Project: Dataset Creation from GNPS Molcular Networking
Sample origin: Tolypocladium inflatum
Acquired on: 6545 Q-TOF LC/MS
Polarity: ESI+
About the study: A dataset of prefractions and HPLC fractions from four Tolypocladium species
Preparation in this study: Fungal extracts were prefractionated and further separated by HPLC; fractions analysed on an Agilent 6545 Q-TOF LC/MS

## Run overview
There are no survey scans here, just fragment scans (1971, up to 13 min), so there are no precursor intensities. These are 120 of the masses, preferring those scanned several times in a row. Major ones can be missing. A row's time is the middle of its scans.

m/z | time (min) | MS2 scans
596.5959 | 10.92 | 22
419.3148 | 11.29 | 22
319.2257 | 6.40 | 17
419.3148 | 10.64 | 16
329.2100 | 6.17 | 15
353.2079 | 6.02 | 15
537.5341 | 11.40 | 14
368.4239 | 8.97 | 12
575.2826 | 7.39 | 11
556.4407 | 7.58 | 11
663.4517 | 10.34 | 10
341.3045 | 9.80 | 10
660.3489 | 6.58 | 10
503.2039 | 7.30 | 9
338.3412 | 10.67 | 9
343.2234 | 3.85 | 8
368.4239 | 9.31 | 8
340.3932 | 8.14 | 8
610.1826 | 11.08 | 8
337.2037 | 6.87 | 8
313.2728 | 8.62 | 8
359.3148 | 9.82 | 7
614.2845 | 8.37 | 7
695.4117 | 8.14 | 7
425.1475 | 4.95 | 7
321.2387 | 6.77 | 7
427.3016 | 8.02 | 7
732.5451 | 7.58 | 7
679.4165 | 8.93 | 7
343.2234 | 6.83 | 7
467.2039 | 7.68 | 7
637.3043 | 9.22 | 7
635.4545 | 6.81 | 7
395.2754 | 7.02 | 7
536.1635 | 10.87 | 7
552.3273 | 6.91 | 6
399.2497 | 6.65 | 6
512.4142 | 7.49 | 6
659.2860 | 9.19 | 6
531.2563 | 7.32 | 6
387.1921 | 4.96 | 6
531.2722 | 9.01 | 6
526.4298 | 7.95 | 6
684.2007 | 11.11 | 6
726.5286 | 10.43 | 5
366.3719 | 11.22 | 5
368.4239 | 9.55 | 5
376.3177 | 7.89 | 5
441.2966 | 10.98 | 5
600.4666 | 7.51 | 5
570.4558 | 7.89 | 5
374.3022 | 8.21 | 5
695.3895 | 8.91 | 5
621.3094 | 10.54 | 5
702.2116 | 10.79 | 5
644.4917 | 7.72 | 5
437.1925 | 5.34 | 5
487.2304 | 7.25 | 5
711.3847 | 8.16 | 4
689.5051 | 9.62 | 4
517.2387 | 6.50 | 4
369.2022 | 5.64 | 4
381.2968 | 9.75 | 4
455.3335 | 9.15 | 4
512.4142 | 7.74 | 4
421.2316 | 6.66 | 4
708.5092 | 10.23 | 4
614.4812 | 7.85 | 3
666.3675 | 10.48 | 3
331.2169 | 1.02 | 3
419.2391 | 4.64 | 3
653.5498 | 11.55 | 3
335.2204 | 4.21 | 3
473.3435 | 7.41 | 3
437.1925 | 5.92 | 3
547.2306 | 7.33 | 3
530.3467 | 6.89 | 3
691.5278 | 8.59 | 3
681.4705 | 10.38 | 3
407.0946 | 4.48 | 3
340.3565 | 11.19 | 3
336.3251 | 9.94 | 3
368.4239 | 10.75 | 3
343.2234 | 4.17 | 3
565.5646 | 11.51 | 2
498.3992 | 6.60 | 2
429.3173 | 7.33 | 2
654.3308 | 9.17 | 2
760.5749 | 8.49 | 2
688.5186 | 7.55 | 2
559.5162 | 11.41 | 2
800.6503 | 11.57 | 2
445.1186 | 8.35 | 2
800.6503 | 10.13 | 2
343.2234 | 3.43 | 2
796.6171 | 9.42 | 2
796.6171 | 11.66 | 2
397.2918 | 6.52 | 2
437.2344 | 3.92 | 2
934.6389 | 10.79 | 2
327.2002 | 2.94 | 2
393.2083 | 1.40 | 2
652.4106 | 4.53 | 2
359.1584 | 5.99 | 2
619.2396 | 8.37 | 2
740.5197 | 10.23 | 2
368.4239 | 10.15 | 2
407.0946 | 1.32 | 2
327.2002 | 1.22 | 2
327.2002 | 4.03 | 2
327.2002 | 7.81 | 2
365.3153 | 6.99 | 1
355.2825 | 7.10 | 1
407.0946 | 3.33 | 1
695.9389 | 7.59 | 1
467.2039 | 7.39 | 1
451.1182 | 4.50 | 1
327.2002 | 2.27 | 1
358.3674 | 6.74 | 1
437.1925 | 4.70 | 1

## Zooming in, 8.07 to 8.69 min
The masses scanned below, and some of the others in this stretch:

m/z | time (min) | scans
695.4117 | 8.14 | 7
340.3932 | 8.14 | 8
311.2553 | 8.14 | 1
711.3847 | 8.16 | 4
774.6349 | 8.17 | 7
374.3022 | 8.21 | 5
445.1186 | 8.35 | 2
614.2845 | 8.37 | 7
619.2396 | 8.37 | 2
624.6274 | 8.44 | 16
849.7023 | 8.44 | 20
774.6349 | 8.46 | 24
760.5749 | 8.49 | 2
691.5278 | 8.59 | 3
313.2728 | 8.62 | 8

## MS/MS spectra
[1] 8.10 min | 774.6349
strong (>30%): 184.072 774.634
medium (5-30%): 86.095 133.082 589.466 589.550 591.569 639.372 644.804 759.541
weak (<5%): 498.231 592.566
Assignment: Lipid: PC O-36:1 (C44H88NO7P, [M+H]+). Only the total of carbons and double bonds is known.
Peak assignments:
774.634 = C44H89NO7P+ (precursor)
591.569 = C39H75O3+
184.072 = C5H15NO4P+

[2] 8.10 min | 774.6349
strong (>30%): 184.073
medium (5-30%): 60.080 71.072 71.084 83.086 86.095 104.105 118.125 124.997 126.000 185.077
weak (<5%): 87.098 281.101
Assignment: Level 3: PC O-36:1 | C44H88NO7P | [M+H]+. Only the total of carbons and double bonds is known.
Peak assignments:
184.073 = C5H15NO4P+
86.095 = C5H12N+
83.086 = C6H11+
71.084 = C5H11+
60.080 = C3H10N+

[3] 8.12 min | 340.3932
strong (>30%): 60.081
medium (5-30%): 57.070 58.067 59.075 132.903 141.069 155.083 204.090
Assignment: Composition C23H50N+; not identified further.
Peak assignments:
60.081 = C3H10N+
57.070 = C4H9+

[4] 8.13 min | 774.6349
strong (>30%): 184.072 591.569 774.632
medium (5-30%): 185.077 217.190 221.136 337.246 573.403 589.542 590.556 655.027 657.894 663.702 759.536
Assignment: [M+H]+ of PC O-36:1, C44H88NO7P (rule-based lipid annotation).
Peak assignments:
774.632 = C44H89NO7P+ (precursor)
591.569 = C39H75O3+

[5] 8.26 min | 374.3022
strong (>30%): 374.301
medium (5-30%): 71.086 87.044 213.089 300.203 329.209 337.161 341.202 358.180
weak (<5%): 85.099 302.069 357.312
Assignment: Low-mass fragments fit 87.044 C4H7O2+, 71.086 C5H11+.

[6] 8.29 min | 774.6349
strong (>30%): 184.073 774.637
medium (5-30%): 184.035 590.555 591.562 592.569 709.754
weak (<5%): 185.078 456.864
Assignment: Level 3: PC O-36:1 | C44H88NO7P | [M+H]+.
Peak assignments:
774.637 = C44H89NO7P+ (precursor)
592.569 = C38H74NO3+
184.073 = C5H15NO4P+

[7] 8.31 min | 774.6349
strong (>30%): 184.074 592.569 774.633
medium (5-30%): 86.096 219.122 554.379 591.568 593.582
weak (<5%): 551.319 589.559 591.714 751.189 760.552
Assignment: Level 3: PC O-36:1 | C44H88NO7P | [M+H]+.
Peak assignments:
774.633 = C44H89NO7P+ (precursor)
593.582 = C39H77O3+
591.568 = C39H75O3+
184.074 = C5H15NO4P+
86.096 = C5H12N+

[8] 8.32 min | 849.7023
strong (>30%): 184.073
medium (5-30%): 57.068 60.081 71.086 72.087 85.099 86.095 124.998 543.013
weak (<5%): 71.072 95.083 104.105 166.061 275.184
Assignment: Composition C47H98N2O8P+; not identified further.
Peak assignments:
275.184 = C14H27O5+
184.073 = C5H15NO4P+
124.998 = C4HN2O3+
86.095 = C5H12N+
71.086 = C5H11+
60.081 = C3H10N+

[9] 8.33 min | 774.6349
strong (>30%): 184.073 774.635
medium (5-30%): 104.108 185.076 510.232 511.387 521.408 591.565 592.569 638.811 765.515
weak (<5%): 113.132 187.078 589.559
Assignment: ether phosphatidylcholine; PC O-36:1; C44H88NO7P; [M+H]+.
Peak assignments:
774.635 = C44H89NO7P+ (precursor)
184.073 = C5H15NO4P+
113.132 = C8H17+
104.108 = C5H14NO+

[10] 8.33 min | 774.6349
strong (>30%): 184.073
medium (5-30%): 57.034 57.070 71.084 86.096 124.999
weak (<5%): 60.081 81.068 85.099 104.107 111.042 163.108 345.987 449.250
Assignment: ether phosphatidylcholine; PC O-36:1; C44H88NO7P; [M+H]+. Sum composition; the individual chains are not resolved.
Peak assignments:
184.073 = C5H15NO4P+
124.999 = C2H6O4P+
104.107 = C5H14NO+
86.096 = C5H12N+
57.070 = C4H9+
57.034 = C3H5O+

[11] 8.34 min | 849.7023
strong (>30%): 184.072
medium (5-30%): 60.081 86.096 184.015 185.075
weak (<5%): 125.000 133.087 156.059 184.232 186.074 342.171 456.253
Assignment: Composition C47H98N2O8P+; not identified further. Likely class: Glycerophospholipids.
Peak assignments:
184.072 = C5H15NO4P+
184.015 = C7H7NO3P+
125.000 = C2H6O4P+
86.096 = C5H12N+
60.081 = C3H10N+

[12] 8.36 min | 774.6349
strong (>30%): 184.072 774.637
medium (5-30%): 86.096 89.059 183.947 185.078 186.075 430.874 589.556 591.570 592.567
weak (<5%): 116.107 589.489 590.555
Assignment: Lipid: PC O-36:1 (C44H88NO7P, [M+H]+). Sum composition; the individual chains are not resolved.
Peak assignments:
774.637 = C44H89NO7P+ (precursor)
592.567 = C38H74NO3+
591.570 = C39H75O3+
589.556 = C39H73O3+
184.072 = C5H15NO4P+
116.107 = C6H14NO+
86.096 = C5H12N+

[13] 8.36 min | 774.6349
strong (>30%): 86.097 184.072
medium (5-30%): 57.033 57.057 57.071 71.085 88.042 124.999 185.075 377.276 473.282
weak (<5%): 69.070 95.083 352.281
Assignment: Level 3: PC O-36:1 | C44H88NO7P | [M+H]+. Sum composition; the individual chains are not resolved.
Peak assignments:
184.072 = C5H15NO4P+
124.999 = C2H6O4P+
86.097 = C5H12N+
71.085 = C5H11+
69.070 = C5H9+
57.071 = C4H9+
57.033 = C3H5O+

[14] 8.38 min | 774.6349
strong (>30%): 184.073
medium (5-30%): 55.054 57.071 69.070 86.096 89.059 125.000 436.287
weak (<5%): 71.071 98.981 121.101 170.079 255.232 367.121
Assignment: Lipid: PC O-36:1 (C44H88NO7P, [M+H]+).
Peak assignments:
184.073 = C5H15NO4P+
125.000 = C2H6O4P+
121.101 = C9H13+
86.096 = C5H12N+
69.070 = C5H9+
57.071 = C4H9+
55.054 = C4H7+

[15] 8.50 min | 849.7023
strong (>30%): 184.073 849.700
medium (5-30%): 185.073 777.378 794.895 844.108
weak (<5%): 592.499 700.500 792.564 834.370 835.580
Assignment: Composition C47H98N2O8P+; not identified further. This scan alone may not settle the call.
Peak assignments:
849.700 = C47H98N2O8P+ (precursor)
184.073 = C5H15NO4P+

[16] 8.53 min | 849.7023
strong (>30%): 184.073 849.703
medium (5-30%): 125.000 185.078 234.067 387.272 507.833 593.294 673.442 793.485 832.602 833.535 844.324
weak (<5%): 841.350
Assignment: Likely the lipid PC 39:0 (C47H94NO8P, [M+NH4]+).
Peak assignments:
849.703 = C47H98N2O8P+ (precursor)
184.073 = C5H15NO4P+
125.000 = C2H6O4P+

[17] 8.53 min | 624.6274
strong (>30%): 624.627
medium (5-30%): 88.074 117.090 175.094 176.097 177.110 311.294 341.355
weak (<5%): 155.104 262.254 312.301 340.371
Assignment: Best ion formula, uncertain: C40H82NO3+.

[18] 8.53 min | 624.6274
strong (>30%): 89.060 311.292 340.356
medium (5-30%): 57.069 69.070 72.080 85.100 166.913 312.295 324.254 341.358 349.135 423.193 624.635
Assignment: Composition C40H82NO3+; not identified further. This scan alone may not settle the call.

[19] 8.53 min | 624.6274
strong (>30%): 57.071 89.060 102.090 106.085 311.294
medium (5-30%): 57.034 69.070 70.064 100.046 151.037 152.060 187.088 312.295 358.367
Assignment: Best ion formula, uncertain: C40H82NO3+.
Peak assignments:
358.367 = C22H48NO2+
311.294 = C20H39O2+
106.085 = C4H12NO2+
69.070 = C5H9+
57.071 = C4H9+
57.034 = C3H5O+
Possible structures for C40H81NO3 [M+H]+ (probability):
2-[2-hydroxyethyl(octadecyl)amino]ethyl octadecanoate, CCCCCCCCCCCCCCCCCCN(CCO)CCOC(=O)CCCCCCCCCCCCCCCCC (0.40)
something else (0.60)

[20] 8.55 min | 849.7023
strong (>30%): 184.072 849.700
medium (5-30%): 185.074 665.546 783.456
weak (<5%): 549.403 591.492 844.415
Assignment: Composition C47H98N2O8P+; not identified further. This scan alone may not settle the call.
Peak assignments:
849.700 = C47H98N2O8P+ (precursor)
665.546 = C37H78O7P+
549.403 = C28H58N2O6P+
184.072 = C5H15NO4P+

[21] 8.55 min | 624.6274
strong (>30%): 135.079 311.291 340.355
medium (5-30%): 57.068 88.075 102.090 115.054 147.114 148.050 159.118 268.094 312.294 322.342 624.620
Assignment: Best ion formula, uncertain: C40H82NO3+.

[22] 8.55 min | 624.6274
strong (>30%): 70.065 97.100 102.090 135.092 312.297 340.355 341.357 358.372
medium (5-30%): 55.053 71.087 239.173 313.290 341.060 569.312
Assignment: Best ion formula, uncertain: C40H82NO3+. Some main peaks are unassigned, so the spectrum may be mixed.

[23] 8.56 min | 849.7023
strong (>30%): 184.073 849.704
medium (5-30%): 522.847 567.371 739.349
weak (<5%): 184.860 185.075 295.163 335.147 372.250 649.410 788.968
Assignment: Likely the lipid PC 39:0 (C47H94NO8P, [M+NH4]+).
Peak assignments:
849.704 = C47H98N2O8P+ (precursor)
372.250 = C16H39NO6P+
184.073 = C5H15NO4P+

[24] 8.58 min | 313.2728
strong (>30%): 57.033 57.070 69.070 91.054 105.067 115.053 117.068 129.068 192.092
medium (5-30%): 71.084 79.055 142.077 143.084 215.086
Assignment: Best ion formula, uncertain: C19H37O3+.

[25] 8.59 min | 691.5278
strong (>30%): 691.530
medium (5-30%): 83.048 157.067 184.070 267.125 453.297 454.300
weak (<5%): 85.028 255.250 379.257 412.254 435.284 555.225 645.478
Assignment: Low-mass fragments fit 85.028 C4H5O2+.

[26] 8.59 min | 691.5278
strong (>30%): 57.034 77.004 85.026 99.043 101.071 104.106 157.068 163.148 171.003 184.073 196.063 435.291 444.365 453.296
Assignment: Low-mass fragments fit 163.148 C12H19+, 104.106 C5H14NO+, 101.071 C4H9N2O+, 57.034 C3H5O+.

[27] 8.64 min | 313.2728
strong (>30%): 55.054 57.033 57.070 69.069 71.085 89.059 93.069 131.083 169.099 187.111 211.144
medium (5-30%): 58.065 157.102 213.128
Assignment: Best ion formula, uncertain: C19H37O3+.

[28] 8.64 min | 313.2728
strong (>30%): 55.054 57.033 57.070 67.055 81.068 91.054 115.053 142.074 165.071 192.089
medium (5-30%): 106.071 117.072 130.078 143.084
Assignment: Composition C19H37O3+; not identified further.

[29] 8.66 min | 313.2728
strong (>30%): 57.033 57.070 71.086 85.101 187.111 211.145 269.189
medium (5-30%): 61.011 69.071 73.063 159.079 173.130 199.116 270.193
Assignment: Composition C19H37O3+; not identified further.

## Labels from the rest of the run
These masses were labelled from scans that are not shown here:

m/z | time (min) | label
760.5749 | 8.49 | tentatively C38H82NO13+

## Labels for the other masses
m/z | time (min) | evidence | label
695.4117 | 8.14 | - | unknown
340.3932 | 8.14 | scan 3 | C23H50N+
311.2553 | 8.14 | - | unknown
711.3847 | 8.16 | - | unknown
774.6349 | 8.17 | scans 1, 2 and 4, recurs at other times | PC O-36:1, C44H88NO7P [M+H]+ (perhaps background, or a peak's tail)
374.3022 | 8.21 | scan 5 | unknown
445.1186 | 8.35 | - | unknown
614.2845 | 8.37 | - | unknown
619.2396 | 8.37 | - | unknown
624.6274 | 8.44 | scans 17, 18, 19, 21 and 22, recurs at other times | tentatively C40H82NO3+ (perhaps background, or a peak's tail)
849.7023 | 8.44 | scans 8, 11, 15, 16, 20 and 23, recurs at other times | likely PC 39:0, C47H94NO8P [M+NH4]+ (perhaps background, or a peak's tail)
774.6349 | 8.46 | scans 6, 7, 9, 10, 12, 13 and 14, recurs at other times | PC O-36:1, C44H88NO7P [M+H]+ (perhaps background, or a peak's tail)
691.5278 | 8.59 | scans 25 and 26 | unknown
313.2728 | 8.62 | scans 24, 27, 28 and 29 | tentatively C19H37O3+